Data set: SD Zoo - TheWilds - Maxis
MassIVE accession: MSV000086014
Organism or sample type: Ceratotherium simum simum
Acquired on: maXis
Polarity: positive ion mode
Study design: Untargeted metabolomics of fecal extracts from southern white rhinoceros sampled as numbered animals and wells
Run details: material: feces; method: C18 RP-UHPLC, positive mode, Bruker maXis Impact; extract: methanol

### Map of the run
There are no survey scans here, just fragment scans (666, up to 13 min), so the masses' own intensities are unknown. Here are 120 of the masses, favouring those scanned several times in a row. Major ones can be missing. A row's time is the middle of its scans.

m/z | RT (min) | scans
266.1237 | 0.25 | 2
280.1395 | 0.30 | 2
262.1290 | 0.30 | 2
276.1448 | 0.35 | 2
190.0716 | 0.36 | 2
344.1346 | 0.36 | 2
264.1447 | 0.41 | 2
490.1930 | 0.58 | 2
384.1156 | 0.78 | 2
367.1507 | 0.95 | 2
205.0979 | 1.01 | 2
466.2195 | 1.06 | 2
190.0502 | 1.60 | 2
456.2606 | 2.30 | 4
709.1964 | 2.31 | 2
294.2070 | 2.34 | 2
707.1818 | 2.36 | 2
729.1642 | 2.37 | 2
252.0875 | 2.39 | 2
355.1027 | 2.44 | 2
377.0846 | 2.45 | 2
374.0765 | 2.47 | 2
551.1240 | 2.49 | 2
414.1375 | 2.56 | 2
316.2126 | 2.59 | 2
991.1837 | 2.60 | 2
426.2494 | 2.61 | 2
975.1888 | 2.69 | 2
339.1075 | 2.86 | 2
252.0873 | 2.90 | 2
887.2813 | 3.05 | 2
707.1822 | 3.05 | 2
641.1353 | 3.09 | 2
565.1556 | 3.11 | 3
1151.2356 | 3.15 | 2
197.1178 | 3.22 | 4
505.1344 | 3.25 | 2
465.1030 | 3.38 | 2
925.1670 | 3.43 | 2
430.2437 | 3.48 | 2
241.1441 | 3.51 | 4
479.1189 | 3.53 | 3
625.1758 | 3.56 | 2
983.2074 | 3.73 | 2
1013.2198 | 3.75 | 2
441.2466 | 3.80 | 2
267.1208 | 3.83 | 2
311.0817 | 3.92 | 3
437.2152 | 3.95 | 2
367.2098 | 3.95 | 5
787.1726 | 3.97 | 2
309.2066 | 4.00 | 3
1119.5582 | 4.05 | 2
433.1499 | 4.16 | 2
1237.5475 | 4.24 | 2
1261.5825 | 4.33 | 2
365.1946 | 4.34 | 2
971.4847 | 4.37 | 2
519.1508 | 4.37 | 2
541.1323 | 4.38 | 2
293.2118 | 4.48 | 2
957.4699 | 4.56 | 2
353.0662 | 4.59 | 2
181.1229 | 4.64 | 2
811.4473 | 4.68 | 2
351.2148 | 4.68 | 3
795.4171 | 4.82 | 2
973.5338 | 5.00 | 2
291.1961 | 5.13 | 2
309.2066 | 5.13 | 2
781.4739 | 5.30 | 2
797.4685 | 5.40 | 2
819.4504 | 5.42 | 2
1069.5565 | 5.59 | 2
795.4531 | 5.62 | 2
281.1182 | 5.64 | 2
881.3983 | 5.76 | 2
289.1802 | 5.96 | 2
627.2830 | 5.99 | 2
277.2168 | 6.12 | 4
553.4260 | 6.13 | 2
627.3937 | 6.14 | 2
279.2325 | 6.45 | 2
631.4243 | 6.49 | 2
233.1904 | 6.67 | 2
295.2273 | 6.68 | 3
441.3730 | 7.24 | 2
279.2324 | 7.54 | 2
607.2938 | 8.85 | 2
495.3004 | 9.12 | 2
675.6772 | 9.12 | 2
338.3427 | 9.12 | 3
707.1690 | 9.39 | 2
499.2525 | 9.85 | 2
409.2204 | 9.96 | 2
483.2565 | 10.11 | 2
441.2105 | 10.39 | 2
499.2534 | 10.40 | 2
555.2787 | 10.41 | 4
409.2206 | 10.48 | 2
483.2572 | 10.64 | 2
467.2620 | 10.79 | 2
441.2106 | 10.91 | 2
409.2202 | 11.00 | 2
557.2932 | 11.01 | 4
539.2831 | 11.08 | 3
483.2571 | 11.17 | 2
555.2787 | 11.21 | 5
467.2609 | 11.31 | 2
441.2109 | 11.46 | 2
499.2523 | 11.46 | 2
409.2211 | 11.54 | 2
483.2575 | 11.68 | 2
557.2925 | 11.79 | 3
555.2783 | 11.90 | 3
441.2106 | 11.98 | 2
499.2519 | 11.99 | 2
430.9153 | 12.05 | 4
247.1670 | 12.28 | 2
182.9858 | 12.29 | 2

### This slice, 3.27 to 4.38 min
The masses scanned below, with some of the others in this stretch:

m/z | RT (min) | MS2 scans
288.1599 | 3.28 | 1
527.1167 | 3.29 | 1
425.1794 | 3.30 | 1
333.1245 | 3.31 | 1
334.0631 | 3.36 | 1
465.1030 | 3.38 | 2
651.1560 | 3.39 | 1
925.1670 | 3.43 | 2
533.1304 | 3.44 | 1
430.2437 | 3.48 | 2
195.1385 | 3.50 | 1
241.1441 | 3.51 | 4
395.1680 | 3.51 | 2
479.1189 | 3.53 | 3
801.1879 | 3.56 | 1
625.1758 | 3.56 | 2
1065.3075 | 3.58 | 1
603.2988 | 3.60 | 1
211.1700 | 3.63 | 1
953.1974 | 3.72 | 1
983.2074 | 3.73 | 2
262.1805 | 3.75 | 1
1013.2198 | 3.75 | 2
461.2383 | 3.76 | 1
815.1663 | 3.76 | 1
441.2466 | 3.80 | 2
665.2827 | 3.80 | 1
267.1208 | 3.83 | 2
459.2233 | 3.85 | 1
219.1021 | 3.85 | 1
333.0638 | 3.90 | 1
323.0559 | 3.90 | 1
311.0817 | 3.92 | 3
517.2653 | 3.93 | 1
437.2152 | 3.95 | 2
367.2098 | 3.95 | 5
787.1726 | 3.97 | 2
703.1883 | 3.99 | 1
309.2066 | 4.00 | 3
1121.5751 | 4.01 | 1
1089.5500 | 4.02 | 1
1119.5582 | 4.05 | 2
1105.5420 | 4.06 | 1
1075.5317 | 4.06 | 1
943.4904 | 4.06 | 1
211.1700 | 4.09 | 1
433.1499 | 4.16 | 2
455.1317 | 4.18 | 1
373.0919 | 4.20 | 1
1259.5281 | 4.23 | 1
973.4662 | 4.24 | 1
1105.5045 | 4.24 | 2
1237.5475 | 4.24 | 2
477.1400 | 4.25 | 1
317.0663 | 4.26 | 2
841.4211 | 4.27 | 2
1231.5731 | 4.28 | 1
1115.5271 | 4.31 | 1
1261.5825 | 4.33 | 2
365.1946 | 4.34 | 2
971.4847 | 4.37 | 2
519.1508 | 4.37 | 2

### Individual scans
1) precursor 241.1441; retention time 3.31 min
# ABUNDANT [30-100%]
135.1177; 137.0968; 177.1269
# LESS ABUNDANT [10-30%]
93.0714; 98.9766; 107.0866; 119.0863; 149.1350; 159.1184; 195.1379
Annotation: C13H21O4+; most likely C13H20O4 as [M+H]+. No structure assigned. (p = 0.95).
Peak assignments: 93.0714 C7H9+ loss of C6H12O4 | 107.0866 C8H11+ loss of C5H10O4 | 119.0863 C9H11+ loss of C4H10O4 | 135.1177 C10H15+ loss of C3H6O4 | 137.0968 C9H13O+ loss of C4H8O3 | 159.1184 C12H15+

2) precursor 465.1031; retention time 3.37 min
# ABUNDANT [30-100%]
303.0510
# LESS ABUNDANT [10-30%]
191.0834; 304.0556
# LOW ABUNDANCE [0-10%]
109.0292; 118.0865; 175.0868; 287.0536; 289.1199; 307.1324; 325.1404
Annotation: Ion formula C21H21O12+; adduct and structure open. (p = 1.00). Class: Flavonoids.
Peak assignments: 303.0510 C15H11O7+ loss of C6H10O5

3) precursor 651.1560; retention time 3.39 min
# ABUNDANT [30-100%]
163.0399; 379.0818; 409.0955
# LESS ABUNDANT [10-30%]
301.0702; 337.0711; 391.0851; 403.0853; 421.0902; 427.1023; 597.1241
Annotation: Ion formula probably C27H32NaO17+. (p = 0.52).
Peak assignments: 163.0399 C9H7O3+ | 301.0702 C14H14NaO6+ | 379.0818 C19H16NaO7+ | 391.0851 C13H20NaO12+ | 403.0853 C14H20NaO12+ | 421.0902 C21H18NaO8+ | 427.1023 C20H20NaO9+

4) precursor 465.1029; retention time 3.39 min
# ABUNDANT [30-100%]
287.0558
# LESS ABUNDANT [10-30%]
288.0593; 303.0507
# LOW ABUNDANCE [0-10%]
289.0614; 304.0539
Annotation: Ion formula C21H21O12+; adduct and structure open. (p = 1.00). Class: Flavonoids.
Peak assignments: 287.0558 C15H11O6+ loss of C6H10O6 | 303.0507 C15H11O7+ loss of C6H10O5

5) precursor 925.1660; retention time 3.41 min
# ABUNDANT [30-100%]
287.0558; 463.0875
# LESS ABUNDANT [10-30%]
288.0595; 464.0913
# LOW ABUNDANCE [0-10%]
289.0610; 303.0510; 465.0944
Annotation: Ion formula C42H37O24+; adduct and structure open. (p = 0.98). Class: Flavonoids.
Peak assignments: 287.0558 C15H11O6+ | 303.0510 C15H11O7+ | 463.0875 C21H19O12+

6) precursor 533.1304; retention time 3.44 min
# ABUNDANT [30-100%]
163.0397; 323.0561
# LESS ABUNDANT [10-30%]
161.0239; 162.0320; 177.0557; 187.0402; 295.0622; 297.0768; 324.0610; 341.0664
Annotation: C25H25O13+; most likely C25H24O13 as [M+H]+. No structure assigned. (p = 0.91).
Chance of each structure for C25H24O13 [M+H]+: 19% O=C(C=Cc1ccc2c(c1)OC(C(=O)O)C(c1ccc(O)c(O)c1)O2)OC1CC(O)(C(=O)O)CC(O)C1O (in silico) | 3% O=C(O)CC1OCC(O)C(O)C1OC(=O)C1=Cc2cc(O)c(O)cc2C(c2ccc(O)c(O)c2)C1C(=O)O | 78% other
Peak assignments: 161.0239 C9H5O3+ | 162.0320 C9H6O3+• | 163.0397 C9H7O3+ | 177.0557 C10H9O3+ | 187.0402 C11H7O3+ | 295.0622 C17H11O5+ | 297.0768 C17H13O5+ | 323.0561 C18H11O6+ | 341.0664 C18H13O7+ loss of C7H12O6

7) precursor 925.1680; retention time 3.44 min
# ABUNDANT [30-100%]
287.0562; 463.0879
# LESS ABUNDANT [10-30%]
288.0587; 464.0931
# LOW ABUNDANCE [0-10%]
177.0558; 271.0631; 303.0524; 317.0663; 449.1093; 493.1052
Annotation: Ion formula C42H37O24+; adduct and structure open. (p = 0.98). Class: Flavonoids.
Peak assignments: 287.0562 C15H11O6+ | 303.0524 C15H11O7+ | 317.0663 C16H13O7+ | 463.0879 C21H19O12+

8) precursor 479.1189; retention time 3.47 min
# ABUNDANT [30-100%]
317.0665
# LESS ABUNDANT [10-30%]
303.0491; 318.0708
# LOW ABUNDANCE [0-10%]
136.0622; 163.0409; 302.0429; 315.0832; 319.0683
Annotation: Ion formula C22H23O12+; adduct and structure open. (p = 1.00). Class: Flavonoids.
Peak assignments: 163.0409 C9H7O3+ | 317.0665 C16H13O7+ loss of C6H10O5

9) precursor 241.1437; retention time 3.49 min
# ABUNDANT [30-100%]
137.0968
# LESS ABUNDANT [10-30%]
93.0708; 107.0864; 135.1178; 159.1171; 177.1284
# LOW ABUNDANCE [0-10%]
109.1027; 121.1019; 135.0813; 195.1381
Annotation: C13H21O4+; most likely C13H20O4 as [M+H]+. No structure assigned. (p = 0.96).
Peak assignments: 93.0708 C7H9+ loss of C6H12O4 | 107.0864 C8H11+ loss of C5H10O4 | 109.1027 C8H13+ loss of C5H8O4 | 121.1019 C9H13+ loss of C4H8O4 | 135.0813 C9H11O+ loss of C4H10O3 | 135.1178 C10H15+ loss of C3H6O4 | 137.0968 C9H13O+ loss of C4H8O3 | 159.1171 C12H15+ | 177.1284 C12H17O+ loss of CH2O2 + H2O | 195.1381 C12H19O2+ loss of CH2O2

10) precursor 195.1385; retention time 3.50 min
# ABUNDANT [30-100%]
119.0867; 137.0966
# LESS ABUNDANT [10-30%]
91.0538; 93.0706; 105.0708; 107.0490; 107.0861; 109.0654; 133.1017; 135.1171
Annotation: Ion formula C12H19O2+; adduct and structure open. May be an in-source fragment. (p = 1.00).
Peak assignments: 91.0538 C7H7+ loss of C5H12O2 | 93.0706 C7H9+ loss of C5H10O2 | 105.0708 C8H9+ loss of C4H10O2 | 107.0490 C7H7O+ loss of C5H12O | 107.0861 C8H11+ loss of C4H8O2 | 109.0654 C7H9O+ loss of C5H10O | 119.0867 C9H11+ loss of C3H8O2 | 133.1017 C10H13+ loss of C2H6O2 | 135.1171 C10H15+ loss of C2H4O2 | 137.0966 C9H13O+ loss of C3H6O

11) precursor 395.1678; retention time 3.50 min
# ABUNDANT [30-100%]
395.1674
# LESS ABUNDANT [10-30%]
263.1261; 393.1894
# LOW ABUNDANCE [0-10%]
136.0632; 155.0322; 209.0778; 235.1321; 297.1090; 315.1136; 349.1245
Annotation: Losses from the precursor: C5H8O4 to 263.1261.

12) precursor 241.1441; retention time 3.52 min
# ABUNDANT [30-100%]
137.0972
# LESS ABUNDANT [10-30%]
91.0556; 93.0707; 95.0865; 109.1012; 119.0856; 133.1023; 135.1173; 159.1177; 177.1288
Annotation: C13H21O4+; most likely C13H20O4 as [M+H]+. No structure assigned. (p = 0.95).
Peak assignments: 91.0556 C7H7+ loss of C6H14O4 | 93.0707 C7H9+ loss of C6H12O4 | 95.0865 C7H11+ loss of C6H10O4 | 109.1012 C8H13+ loss of C5H8O4 | 119.0856 C9H11+ loss of C4H10O4 | 133.1023 C10H13+ loss of C3H8O4 | 135.1173 C10H15+ loss of C3H6O4 | 137.0972 C9H13O+ loss of C4H8O3 | 159.1177 C12H15+ | 177.1288 C12H17O+ loss of CH2O2 + H2O

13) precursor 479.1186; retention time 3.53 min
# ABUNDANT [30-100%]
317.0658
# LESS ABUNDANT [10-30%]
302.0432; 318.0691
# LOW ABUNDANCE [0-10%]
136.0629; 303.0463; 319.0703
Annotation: Ion formula C22H23O12+; adduct and structure open. A better scan would help confirm this.

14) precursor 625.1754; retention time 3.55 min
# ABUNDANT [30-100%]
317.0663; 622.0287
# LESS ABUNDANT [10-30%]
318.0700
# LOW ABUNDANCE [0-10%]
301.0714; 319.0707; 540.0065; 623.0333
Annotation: Ion formula C28H33O16+; adduct and structure open. (p = 1.00). Class: Flavonoids.
Peak assignments: 317.0663 C16H13O7+

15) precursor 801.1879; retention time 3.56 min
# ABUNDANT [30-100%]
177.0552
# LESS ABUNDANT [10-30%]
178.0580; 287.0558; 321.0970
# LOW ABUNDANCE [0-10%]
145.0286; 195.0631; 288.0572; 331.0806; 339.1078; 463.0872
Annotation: C37H37O20+; most likely C37H36O20 as [M+H]+. No structure assigned. (p = 0.84). Class: Flavonoids.
Peak assignments: 145.0286 C9H5O2+ | 177.0552 C10H9O3+ | 287.0558 C15H11O6+ | 339.1078 C16H19O8+

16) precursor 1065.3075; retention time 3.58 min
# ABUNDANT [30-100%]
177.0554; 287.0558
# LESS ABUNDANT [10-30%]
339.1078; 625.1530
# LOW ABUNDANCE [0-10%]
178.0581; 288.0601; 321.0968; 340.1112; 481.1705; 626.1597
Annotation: C48H57O27+; most likely C48H56O27 as [M+H]+. No structure assigned. (p = 0.93). Class: Flavonoids.
Peak assignments: 177.0554 C10H9O3+ | 287.0558 C15H11O6+ | 339.1078 C16H19O8+

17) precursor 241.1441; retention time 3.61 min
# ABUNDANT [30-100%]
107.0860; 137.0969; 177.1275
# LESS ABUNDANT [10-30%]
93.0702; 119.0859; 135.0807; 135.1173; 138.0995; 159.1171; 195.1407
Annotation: C13H21O4+; most likely C13H20O4 as [M+H]+. No structure assigned. (p = 0.95).
Peak assignments: 93.0702 C7H9+ loss of C6H12O4 | 107.0860 C8H11+ loss of C5H10O4 | 119.0859 C9H11+ loss of C4H10O4 | 135.0807 C9H11O+ loss of C4H10O3 | 135.1173 C10H15+ loss of C3H6O4 | 137.0969 C9H13O+ loss of C4H8O3 | 159.1171 C12H15+ | 177.1275 C12H17O+ loss of CH2O2 + H2O

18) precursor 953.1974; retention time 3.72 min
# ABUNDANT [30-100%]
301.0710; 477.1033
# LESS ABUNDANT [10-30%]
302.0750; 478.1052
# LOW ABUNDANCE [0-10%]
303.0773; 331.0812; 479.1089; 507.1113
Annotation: Ion formula probably C44H41O24+. (p = 0.64).
Peak assignments: 301.0710 C16H13O6+ | 477.1033 C22H21O12+ | 507.1113 C30H19O8+

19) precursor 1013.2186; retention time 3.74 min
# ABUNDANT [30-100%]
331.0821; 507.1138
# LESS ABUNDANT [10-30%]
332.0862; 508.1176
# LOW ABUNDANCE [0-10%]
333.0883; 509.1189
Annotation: Ion formula C46H45O26+; adduct and structure open. (p = 0.96).
Peak assignments: 331.0821 C17H15O7+ | 507.1138 C23H23O13+

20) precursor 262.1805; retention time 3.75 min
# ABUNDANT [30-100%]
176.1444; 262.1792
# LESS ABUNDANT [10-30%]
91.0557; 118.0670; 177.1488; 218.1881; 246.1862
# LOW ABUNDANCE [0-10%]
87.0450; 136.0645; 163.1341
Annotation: C16H24NO2+; most likely C16H23NO2 as [M+H]+. No structure assigned. (p = 0.77).
Peak assignments: 87.0450 C4H7O2+ loss of C12H17N | 91.0557 C7H7+ loss of C9H17NO2 | 176.1444 C12H18N+ loss of C4H6O2 | 262.1792 precursor

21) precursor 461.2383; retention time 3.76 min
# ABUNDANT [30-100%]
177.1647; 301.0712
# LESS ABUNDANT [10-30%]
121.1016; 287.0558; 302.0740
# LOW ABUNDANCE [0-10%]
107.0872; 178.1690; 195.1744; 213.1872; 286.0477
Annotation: Low-mass fragments fit 121.1016 C9H13+.

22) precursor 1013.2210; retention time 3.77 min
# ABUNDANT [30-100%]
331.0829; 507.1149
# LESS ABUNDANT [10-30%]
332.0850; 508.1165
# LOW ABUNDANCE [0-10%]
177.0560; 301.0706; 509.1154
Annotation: Ion formula C46H45O26+; adduct and structure open. (p = 0.96).
Peak assignments: 331.0829 C17H15O7+ | 507.1149 C23H23O13+ | 509.1154 C19H25O16+

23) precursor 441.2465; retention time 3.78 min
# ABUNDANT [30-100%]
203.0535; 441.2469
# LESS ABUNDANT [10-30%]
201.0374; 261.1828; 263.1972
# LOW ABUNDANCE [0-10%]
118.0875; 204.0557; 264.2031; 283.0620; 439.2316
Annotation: C21H38NaO8+; most likely C21H38O8 as [M+Na]+. No structure assigned. (p = 0.93).
Peak assignments: 201.0374 C6H10NaO6+ | 203.0535 C6H12NaO6+ | 261.1828 C15H26NaO2+ loss of C6H12O6 | 441.2469 precursor

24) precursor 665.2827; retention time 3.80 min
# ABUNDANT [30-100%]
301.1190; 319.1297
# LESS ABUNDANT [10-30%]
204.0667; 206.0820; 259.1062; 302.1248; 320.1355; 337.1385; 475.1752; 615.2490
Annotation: C34H41N4O10+; most likely C34H40N4O10 as [M+H]+. No structure assigned. (p = 0.85). Class: Tetrapyrroles and derivatives. A better scan would help confirm this.
Peak assignments: 204.0667 C11H10NO3+ | 206.0820 C11H12NO3+ | 301.1190 C16H17N2O4+ | 319.1297 C16H19N2O5+ | 475.1752 C23H27N2O9+ loss of C11H14N2O | 615.2490 C33H35N4O8+

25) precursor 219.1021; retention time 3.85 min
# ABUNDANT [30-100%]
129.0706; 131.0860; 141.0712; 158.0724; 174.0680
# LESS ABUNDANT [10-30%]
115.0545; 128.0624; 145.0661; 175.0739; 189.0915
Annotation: Ion formula C13H15O3+; adduct and structure open. (p = 1.00).
Peak assignments: 115.0545 C9H7+ loss of C4H8O3 | 128.0624 C10H8+• | 129.0706 C10H9+ loss of C3H6O3 | 131.0860 C10H11+ loss of C3H4O3 | 141.0712 C11H9+ loss of C2H6O3 | 145.0661 C10H9O+ loss of C3H6O2 | 174.0680 C11H10O2+• | 189.0915 C12H13O2+ loss of CH2O

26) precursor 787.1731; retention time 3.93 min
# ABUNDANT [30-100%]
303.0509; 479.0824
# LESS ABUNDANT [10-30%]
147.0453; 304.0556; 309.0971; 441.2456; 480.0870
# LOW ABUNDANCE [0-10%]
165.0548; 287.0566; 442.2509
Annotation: C36H35O20+; most likely C36H34O20 as [M+H]+. No structure assigned. (p = 0.93). Class: Flavonoids.
Peak assignments: 147.0453 C9H7O2+ | 287.0566 C15H11O6+ | 303.0509 C15H11O7+ | 479.0824 C21H19O13+

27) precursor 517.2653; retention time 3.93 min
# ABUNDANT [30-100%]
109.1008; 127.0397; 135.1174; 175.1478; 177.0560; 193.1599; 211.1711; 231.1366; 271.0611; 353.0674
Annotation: Ion formula probably C25H41O11+. (p = 0.80).
Peak assignments: 127.0397 C6H7O3+ | 135.1174 C10H15+ | 177.0560 C10H9O3+ | 193.1599 C13H21O+ | 211.1711 C13H23O2+ | 271.0611 C15H11O5+

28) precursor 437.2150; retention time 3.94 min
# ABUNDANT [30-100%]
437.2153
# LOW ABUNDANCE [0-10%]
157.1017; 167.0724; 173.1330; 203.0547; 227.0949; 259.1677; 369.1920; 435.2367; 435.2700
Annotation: Ion formula probably C21H34NaO8+.

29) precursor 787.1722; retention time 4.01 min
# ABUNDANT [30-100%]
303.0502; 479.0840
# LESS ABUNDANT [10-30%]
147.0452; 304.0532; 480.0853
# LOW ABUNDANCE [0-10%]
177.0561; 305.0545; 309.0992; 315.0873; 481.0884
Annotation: C36H35O20+; most likely C36H34O20 as [M+H]+. No structure assigned. (p = 0.93). Class: Flavonoids.
Peak assignments: 147.0452 C9H7O2+ | 303.0502 C15H11O7+ | 309.0992 C15H17O7+ | 315.0873 C17H15O6+ | 479.0840 C21H19O13+

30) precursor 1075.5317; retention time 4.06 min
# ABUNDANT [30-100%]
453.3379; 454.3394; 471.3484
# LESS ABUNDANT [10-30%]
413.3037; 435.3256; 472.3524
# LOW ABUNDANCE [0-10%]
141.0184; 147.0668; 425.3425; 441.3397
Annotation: C52H83O23+; most likely C52H82O23 as [M+H]+. No structure assigned. (p = 0.96).
Peak assignments: 141.0184 C6H5O4+ | 147.0668 C6H11O4+ | 425.3425 C29H45O2+ | 441.3397 C29H45O3+ | 453.3379 C30H45O3+ | 471.3484 C30H47O4+

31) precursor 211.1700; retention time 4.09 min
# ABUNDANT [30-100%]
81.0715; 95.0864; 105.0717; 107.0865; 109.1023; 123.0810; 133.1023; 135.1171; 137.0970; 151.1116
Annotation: Ion formula C13H23O2+; adduct and structure open. (p = 1.00).
Peak assignments: 95.0864 C7H11+ loss of C6H12O2 | 107.0865 C8H11+ loss of C5H12O2 | 109.1023 C8H13+ loss of C5H10O2 | 123.0810 C8H11O+ loss of C5H12O | 133.1023 C10H13+ | 135.1171 C10H15+ loss of C3H8O2 | 137.0970 C9H13O+ loss of C4H10O | 151.1116 C10H15O+ loss of C3H8O

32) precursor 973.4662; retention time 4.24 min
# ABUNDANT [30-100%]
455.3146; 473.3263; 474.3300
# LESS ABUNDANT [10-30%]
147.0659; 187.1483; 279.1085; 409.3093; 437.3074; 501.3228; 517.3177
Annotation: C47H73O21+; most likely C47H72O21 as [M+H]+. No structure assigned.

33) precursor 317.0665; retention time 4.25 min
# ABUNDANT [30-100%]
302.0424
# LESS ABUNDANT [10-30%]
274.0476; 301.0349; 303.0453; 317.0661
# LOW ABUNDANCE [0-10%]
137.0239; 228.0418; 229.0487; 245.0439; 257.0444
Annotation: [M+H]+ of 3-O-methylquercetin (C16H12O7); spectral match. c1(O)cc(-c2oc3cc(O)cc(O)c3c(=O)c2OC)ccc1O Ambiguous: Azaleatin (COc1cc(O)cc2oc(-c3ccc(O)c(O)c3)c(O)c(=O)c12) fits too. Compound class: Phenylpropanoids and polyketides / Flavonoids.
Peak assignments: 137.0239 C7H5O3+ loss of C9H8O4 | 274.0476 C14H10O6+• | 301.0349 C15H9O7+ loss of CH4 | 302.0424 C15H10O7+• | 317.0661 precursor

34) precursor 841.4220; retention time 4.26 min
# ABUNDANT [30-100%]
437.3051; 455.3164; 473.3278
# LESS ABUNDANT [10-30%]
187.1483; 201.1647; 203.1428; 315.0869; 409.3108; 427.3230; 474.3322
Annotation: C42H65O17+; most likely C42H64O17 as [M+H]+. No structure assigned. (p = 0.91).
Peak assignments: 187.1483 C14H19+ | 201.1647 C15H21+ | 315.0869 C17H15O6+ | 409.3108 C28H41O2+ | 427.3230 C28H43O3+ | 455.3164 C29H43O4+ | 473.3278 C29H45O5+

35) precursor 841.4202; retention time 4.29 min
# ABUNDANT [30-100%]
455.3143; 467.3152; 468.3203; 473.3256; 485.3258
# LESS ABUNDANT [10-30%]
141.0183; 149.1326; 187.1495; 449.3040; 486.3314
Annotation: Ion formula C42H65O17+; adduct and structure open. A better scan would help confirm this.

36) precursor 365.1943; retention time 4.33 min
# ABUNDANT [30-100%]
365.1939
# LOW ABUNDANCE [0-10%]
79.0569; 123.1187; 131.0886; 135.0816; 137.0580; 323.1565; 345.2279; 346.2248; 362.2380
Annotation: Ion formula probably C18H30NaO6+.

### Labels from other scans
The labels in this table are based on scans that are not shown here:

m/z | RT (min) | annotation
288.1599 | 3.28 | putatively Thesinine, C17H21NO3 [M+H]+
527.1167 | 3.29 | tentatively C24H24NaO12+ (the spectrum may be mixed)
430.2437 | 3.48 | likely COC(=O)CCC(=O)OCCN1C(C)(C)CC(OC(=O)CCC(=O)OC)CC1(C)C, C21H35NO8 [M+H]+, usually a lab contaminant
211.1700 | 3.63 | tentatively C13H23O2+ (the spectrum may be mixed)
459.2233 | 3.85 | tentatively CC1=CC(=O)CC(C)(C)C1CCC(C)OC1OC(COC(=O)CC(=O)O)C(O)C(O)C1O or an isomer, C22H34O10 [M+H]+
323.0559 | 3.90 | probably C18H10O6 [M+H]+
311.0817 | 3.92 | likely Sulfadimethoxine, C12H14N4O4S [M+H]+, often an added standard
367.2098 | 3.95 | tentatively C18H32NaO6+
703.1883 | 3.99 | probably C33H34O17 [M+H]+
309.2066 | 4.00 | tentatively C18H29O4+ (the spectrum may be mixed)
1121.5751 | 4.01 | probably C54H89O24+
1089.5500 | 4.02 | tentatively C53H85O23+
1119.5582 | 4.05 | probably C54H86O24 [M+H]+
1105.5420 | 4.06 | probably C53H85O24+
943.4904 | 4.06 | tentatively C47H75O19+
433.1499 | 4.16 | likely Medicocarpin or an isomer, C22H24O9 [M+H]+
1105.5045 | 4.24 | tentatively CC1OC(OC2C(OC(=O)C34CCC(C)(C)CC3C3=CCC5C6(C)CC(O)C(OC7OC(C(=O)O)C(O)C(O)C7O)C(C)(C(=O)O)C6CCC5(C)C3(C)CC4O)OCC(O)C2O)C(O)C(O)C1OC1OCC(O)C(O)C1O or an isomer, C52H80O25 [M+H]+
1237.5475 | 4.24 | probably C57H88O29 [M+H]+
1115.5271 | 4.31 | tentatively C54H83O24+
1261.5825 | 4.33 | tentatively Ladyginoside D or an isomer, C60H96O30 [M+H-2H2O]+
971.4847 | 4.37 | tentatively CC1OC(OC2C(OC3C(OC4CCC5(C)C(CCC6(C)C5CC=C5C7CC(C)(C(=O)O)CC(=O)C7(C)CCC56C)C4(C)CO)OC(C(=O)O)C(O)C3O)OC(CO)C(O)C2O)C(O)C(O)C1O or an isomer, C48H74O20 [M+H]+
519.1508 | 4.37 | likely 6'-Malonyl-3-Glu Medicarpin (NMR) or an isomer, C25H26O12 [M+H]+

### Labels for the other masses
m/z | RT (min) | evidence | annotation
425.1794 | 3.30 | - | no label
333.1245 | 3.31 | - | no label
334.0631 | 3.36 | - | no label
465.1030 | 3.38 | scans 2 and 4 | C21H21O12+
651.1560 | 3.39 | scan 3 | tentatively C27H32NaO17+
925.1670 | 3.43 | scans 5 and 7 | C42H37O24+
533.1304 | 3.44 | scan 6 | probably C25H24O13 [M+H]+
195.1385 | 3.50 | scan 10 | C12H19O2+
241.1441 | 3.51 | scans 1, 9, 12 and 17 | probably C13H20O4 [M+H]+
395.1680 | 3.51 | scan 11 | no label
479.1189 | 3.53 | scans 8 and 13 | C22H23O12+
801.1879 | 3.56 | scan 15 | probably C37H36O20 [M+H]+
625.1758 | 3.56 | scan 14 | C28H33O16+
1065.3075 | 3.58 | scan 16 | probably C48H56O27 [M+H]+
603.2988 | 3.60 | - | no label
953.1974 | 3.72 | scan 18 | tentatively C44H41O24+
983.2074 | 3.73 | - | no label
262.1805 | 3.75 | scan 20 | probably C16H23NO2 [M+H]+
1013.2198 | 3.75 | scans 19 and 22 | C46H45O26+
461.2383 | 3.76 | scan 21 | no label
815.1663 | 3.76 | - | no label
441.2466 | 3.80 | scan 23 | probably C21H38O8 [M+Na]+
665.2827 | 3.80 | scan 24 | probably C34H40N4O10 [M+H]+
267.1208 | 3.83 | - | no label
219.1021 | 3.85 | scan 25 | C13H15O3+
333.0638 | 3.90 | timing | probably [M+Na]+ of the molecule that gives 311.0817 (likely Sulfadimethoxine), often an added standard
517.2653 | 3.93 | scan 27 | tentatively C25H41O11+
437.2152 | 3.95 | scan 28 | tentatively C21H34NaO8+
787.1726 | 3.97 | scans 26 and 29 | probably C36H34O20 [M+H]+
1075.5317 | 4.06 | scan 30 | probably C52H82O23 [M+H]+
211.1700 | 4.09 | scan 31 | C13H23O2+
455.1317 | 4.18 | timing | probably [M+Na]+ of the molecule that gives 433.1499 (likely Medicocarpin or an isomer)
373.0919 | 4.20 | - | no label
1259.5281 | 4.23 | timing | probably [M+Na]+ of the molecule that gives 1237.5475 (C57H88O29)
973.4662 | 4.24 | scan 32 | probably C47H72O21 [M+H]+
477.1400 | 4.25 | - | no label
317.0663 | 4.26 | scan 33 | putatively 3-O-methylquercetin or an isomer, C16H12O7 [M+H]+
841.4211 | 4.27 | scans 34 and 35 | probably C42H64O17 [M+H]+
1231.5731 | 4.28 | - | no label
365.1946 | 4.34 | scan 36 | tentatively C18H30NaO6+

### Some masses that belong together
- At 3.92 min, 2 masses probably come from one molecule, likely Sulfadimethoxine (C12H14N4O4S), often an added standard: 311.0817 [M+H]+ and 333.0638 [M+Na]+.
- At 4.16 min, 2 masses probably come from one molecule, likely Medicocarpin or an isomer (C22H24O9): 433.1499 [M+H]+ and 455.1317 [M+Na]+.
- At 4.24 min, 2 masses probably come from one molecule, C57H88O29: 1237.5475 [M+H]+ and 1259.5281 [M+Na]+.